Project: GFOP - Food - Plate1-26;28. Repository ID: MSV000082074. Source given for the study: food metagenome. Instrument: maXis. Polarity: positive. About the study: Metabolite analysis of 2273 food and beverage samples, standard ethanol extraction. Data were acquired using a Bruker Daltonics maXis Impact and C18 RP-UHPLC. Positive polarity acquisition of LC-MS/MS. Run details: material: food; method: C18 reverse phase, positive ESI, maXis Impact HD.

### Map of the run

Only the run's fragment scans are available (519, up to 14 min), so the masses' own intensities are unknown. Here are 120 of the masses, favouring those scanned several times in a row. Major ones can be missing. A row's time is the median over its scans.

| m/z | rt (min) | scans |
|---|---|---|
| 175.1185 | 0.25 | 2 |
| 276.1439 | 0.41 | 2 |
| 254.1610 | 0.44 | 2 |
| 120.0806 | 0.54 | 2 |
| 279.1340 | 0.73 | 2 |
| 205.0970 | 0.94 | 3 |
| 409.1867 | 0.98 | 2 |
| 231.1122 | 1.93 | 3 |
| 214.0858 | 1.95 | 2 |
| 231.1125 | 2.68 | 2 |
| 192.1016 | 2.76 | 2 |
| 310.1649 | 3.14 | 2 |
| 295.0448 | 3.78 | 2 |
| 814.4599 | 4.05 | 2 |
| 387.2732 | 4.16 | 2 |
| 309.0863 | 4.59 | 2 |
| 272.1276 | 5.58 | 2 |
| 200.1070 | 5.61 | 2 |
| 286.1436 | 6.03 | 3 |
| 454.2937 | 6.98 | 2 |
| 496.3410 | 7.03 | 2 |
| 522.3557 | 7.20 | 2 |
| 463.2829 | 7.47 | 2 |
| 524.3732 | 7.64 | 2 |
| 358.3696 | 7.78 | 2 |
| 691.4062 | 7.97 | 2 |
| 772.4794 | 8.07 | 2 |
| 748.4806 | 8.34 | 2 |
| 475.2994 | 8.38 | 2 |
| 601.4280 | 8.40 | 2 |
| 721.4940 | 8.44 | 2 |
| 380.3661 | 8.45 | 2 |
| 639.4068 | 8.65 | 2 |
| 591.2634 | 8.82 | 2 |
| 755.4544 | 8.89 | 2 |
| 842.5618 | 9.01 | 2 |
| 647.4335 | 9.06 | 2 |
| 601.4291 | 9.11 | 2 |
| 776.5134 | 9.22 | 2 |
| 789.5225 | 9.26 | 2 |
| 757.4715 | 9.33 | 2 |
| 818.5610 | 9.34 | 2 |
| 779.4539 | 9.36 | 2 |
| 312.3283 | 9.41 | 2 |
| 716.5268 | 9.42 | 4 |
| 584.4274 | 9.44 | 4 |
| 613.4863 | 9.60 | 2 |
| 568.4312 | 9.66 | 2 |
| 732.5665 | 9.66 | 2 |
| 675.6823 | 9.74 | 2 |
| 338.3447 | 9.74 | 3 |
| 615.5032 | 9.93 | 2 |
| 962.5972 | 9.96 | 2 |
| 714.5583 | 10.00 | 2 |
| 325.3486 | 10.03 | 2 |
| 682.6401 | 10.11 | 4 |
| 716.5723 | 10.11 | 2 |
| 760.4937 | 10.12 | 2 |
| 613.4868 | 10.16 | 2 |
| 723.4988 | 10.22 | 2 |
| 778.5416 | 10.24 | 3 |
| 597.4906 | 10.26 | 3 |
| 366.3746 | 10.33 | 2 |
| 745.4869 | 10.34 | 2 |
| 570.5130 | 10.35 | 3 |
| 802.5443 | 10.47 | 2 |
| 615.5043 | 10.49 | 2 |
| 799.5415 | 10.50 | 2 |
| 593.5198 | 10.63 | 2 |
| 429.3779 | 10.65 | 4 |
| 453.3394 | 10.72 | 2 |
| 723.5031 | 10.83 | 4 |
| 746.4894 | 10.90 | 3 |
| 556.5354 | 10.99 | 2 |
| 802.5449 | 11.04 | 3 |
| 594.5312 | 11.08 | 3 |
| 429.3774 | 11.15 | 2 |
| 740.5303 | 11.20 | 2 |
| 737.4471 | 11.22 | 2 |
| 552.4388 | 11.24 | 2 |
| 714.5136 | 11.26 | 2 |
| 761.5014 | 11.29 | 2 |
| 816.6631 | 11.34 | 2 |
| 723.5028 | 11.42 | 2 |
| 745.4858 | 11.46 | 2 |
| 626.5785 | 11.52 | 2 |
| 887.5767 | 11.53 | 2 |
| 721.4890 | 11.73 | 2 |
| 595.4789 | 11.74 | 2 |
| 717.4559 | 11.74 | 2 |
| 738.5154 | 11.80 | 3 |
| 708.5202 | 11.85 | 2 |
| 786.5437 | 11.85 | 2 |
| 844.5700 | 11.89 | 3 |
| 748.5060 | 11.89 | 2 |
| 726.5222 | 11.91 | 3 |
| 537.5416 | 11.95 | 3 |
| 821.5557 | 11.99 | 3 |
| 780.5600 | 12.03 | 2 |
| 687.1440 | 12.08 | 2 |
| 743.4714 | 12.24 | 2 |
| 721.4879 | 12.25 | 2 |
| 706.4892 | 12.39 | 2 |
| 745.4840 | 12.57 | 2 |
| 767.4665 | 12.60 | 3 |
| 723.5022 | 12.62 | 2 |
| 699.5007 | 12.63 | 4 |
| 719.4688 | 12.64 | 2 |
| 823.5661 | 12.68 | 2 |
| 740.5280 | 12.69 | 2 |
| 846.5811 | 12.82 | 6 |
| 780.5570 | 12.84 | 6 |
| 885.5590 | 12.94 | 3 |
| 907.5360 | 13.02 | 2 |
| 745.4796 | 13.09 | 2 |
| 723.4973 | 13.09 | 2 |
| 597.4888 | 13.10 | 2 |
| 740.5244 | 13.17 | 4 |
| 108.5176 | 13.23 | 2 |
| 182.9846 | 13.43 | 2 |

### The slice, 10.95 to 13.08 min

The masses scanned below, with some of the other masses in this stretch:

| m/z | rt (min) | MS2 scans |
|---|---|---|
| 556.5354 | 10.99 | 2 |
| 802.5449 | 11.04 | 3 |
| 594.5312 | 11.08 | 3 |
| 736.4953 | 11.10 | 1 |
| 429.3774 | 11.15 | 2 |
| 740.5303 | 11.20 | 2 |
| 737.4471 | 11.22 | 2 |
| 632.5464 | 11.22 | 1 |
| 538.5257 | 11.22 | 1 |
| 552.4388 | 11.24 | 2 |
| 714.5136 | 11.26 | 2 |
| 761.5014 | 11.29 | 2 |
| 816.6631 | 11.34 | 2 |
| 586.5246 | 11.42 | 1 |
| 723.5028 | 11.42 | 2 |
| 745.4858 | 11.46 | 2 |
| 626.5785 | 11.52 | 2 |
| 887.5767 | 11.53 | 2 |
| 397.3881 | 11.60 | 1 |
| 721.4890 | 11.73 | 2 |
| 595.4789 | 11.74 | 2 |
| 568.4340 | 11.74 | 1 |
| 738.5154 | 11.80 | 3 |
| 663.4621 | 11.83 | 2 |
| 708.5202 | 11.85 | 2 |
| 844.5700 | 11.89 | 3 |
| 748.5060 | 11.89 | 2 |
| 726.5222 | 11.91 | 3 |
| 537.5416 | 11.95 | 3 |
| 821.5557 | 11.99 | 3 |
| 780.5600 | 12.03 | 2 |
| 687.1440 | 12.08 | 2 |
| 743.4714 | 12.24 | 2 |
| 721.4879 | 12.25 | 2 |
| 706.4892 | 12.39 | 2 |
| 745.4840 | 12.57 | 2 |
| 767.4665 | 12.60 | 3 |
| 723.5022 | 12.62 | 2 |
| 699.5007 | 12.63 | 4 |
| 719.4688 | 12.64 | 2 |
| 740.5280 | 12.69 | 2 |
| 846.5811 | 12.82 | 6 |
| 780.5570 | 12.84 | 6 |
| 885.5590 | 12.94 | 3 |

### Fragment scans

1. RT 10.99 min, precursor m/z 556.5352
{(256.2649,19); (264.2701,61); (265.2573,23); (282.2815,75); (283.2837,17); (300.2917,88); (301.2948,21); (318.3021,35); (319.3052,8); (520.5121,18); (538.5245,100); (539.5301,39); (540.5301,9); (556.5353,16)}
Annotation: Ion formula C34H70NO4+; adduct and structure open.

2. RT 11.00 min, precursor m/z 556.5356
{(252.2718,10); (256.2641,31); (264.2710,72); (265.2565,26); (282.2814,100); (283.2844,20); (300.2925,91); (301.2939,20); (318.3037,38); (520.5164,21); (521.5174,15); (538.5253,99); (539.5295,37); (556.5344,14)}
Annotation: Precursor loses H2O to 538.5253, 2 H2O to 520.5164. No formula scored well. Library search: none.

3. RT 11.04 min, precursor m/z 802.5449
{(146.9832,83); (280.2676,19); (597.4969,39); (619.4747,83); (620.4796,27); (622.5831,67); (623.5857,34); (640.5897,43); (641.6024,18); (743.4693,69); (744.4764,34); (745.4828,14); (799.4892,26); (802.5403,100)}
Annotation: Precursor loses C3H9N to 743.4693. No formula scored well. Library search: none.

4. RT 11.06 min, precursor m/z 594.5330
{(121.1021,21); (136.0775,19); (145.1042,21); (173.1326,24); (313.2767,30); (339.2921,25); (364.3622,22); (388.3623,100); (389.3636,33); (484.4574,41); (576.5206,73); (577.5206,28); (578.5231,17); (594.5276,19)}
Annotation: Precursor loses H2O to 576.5206. By mass alone: 173.1326 C13H17+, 121.1021 C9H13+. No formula scored well. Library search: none.

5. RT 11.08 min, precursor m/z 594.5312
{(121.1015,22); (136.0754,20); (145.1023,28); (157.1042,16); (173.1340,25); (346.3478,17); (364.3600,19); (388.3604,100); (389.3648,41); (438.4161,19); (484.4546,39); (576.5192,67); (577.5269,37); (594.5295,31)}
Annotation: Precursor loses H2O to 576.5192. By mass alone: 121.1015 C9H13+. No formula scored well. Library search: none.

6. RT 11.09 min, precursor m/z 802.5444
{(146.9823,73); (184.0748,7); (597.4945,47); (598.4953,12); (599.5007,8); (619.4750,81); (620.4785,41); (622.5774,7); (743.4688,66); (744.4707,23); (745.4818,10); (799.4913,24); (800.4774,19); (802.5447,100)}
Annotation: Precursor loses C3H9N to 743.4688. No formula scored well. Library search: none.

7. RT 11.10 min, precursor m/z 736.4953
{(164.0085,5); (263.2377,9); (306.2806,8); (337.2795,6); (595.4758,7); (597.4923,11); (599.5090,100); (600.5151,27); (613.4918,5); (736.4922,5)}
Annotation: Ion formula C39H72NNaO8P+; adduct and structure open.

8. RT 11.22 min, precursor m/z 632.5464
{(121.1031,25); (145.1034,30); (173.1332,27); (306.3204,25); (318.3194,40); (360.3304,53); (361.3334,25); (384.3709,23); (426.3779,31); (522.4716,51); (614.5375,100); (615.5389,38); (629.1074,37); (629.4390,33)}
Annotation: Precursor loses H2O to 614.5375. By mass alone: 173.1332 C13H17+. No formula scored well. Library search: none.

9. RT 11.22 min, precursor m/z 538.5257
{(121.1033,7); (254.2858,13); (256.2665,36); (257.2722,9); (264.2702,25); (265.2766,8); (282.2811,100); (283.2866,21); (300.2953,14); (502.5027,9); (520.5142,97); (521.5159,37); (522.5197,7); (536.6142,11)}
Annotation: Precursor loses H2O to 520.5142. No formula scored well. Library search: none.

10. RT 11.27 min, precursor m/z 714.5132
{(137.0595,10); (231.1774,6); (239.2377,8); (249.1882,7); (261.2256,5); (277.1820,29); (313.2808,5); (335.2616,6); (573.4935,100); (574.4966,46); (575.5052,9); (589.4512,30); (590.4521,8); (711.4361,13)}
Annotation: Ion formula probably C40H74O8P+. The selected precursor is its M+1 isotope peak.

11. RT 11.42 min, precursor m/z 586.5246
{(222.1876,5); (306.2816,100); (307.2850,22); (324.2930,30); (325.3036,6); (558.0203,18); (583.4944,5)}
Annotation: Ion formula probably C38H68NO3+. A better scan would help confirm this.

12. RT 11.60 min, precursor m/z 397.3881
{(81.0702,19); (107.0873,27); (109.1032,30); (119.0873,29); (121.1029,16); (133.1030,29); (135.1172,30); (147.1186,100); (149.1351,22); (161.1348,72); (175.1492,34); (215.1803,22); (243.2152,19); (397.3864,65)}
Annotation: By mass alone: 135.1172 C10H15+, 81.0702 C6H9+. No formula scored well. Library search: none.

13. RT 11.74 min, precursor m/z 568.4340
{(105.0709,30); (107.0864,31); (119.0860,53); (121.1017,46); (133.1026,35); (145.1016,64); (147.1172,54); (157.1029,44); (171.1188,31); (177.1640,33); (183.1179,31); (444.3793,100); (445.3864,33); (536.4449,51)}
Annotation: By mass alone: 147.1172 C11H15+, 145.1016 C11H13+, 121.1017 C9H13+, 119.0860 C9H11+, 107.0864 C8H11+, 105.0709 C8H9+. No formula scored well. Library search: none.

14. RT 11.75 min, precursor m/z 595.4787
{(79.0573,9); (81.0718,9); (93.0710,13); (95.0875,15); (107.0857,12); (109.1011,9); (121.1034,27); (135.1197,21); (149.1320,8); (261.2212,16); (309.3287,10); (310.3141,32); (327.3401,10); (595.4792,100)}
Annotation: By mass alone: 149.1320 C11H17+, 109.1011 C8H13+, 107.0857 C8H11+, 93.0710 C7H9+. No formula scored well. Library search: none.

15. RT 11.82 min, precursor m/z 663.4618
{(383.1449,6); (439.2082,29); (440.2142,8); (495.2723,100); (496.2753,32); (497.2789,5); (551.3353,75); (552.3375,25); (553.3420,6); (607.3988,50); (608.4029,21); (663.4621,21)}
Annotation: Precursor loses C4H8 to 607.3988. Tentative formulas, best first: C35H68O9P+ 0.19. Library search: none.

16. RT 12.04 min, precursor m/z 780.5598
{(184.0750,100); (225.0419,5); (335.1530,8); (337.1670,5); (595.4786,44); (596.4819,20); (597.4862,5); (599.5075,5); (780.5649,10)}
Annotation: C44H79NO8P+; most likely C44H78NO8P as [M+H]+. No structure assigned. A better scan would help confirm this.
Peak formulas, by exact mass: m/z 184.0750 C12H10NO+

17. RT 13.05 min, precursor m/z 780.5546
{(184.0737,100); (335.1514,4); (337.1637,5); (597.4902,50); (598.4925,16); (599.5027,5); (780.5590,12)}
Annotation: PC 36:5, C44H78NO8P, [M+H]+; phosphatidylcholine by its class-specific fragments.
Peak formulas, by exact mass: m/z 184.0737 C5H15NO4P+; m/z 599.5027 C39H67O4+; m/z 780.5590 precursor

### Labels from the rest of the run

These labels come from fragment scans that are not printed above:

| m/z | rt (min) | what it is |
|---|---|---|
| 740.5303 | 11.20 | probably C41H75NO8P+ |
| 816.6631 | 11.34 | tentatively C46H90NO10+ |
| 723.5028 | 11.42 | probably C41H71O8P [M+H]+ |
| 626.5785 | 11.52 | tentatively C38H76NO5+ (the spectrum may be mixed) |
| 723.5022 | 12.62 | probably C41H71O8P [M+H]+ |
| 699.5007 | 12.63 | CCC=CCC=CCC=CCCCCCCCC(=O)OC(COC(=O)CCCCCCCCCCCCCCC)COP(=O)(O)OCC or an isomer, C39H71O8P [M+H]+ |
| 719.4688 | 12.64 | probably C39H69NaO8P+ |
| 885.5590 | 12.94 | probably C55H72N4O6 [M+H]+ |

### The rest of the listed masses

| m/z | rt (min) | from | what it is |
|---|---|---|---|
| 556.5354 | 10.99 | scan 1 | probably C34H70NO4+ |
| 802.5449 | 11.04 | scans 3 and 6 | unassigned |
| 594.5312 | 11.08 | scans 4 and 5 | unassigned |
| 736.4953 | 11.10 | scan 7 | probably C39H72NNaO8P+ |
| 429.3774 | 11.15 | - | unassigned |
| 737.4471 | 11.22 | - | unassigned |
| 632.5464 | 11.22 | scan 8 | unassigned |
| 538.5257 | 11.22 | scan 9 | unassigned |
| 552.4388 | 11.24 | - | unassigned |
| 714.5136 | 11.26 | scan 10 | perhaps an isotope peak of C40H74O8P+ |
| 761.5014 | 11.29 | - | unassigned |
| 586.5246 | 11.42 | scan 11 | tentatively C38H68NO3+ |
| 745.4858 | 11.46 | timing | probably [M+Na]+ of the molecule that gives 723.5028 (C41H71O8P) |
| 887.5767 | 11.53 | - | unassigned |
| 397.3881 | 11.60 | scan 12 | unassigned |
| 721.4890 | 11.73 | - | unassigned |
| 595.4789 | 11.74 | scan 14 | unassigned |
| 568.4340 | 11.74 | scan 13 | unassigned |
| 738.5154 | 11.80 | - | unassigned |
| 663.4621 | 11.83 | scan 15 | unassigned |
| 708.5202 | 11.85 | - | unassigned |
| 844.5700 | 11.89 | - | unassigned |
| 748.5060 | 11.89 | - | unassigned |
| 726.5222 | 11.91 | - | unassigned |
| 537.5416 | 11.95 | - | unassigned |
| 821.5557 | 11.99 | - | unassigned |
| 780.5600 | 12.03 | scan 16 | probably C44H78NO8P [M+H]+ |
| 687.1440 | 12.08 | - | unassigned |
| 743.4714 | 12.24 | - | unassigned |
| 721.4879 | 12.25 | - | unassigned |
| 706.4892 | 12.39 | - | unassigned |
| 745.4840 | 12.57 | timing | probably [M+Na]+ of the molecule that gives 723.5022 (C41H71O8P) |
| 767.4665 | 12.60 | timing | probably [M+2Na-H]+ of the molecule that gives 723.5022 (C41H71O8P) |
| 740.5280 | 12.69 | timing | probably [M+NH4]+ of the molecule that gives 723.5022 (C41H71O8P) |
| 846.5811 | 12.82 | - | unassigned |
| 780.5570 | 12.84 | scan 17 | PC 36:5, C44H78NO8P [M+H]+ |

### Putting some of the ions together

- At 11.42 min, 2 masses probably come from one molecule, C41H71O8P: 723.5028 [M+H]+ and 745.4858 [M+Na]+.
- At 12.62 min, 4 masses probably come from one molecule, C41H71O8P: 723.5022 [M+H]+, 745.4840 [M+Na]+, 740.5280 [M+NH4]+ and 767.4665 [M+2Na-H]+.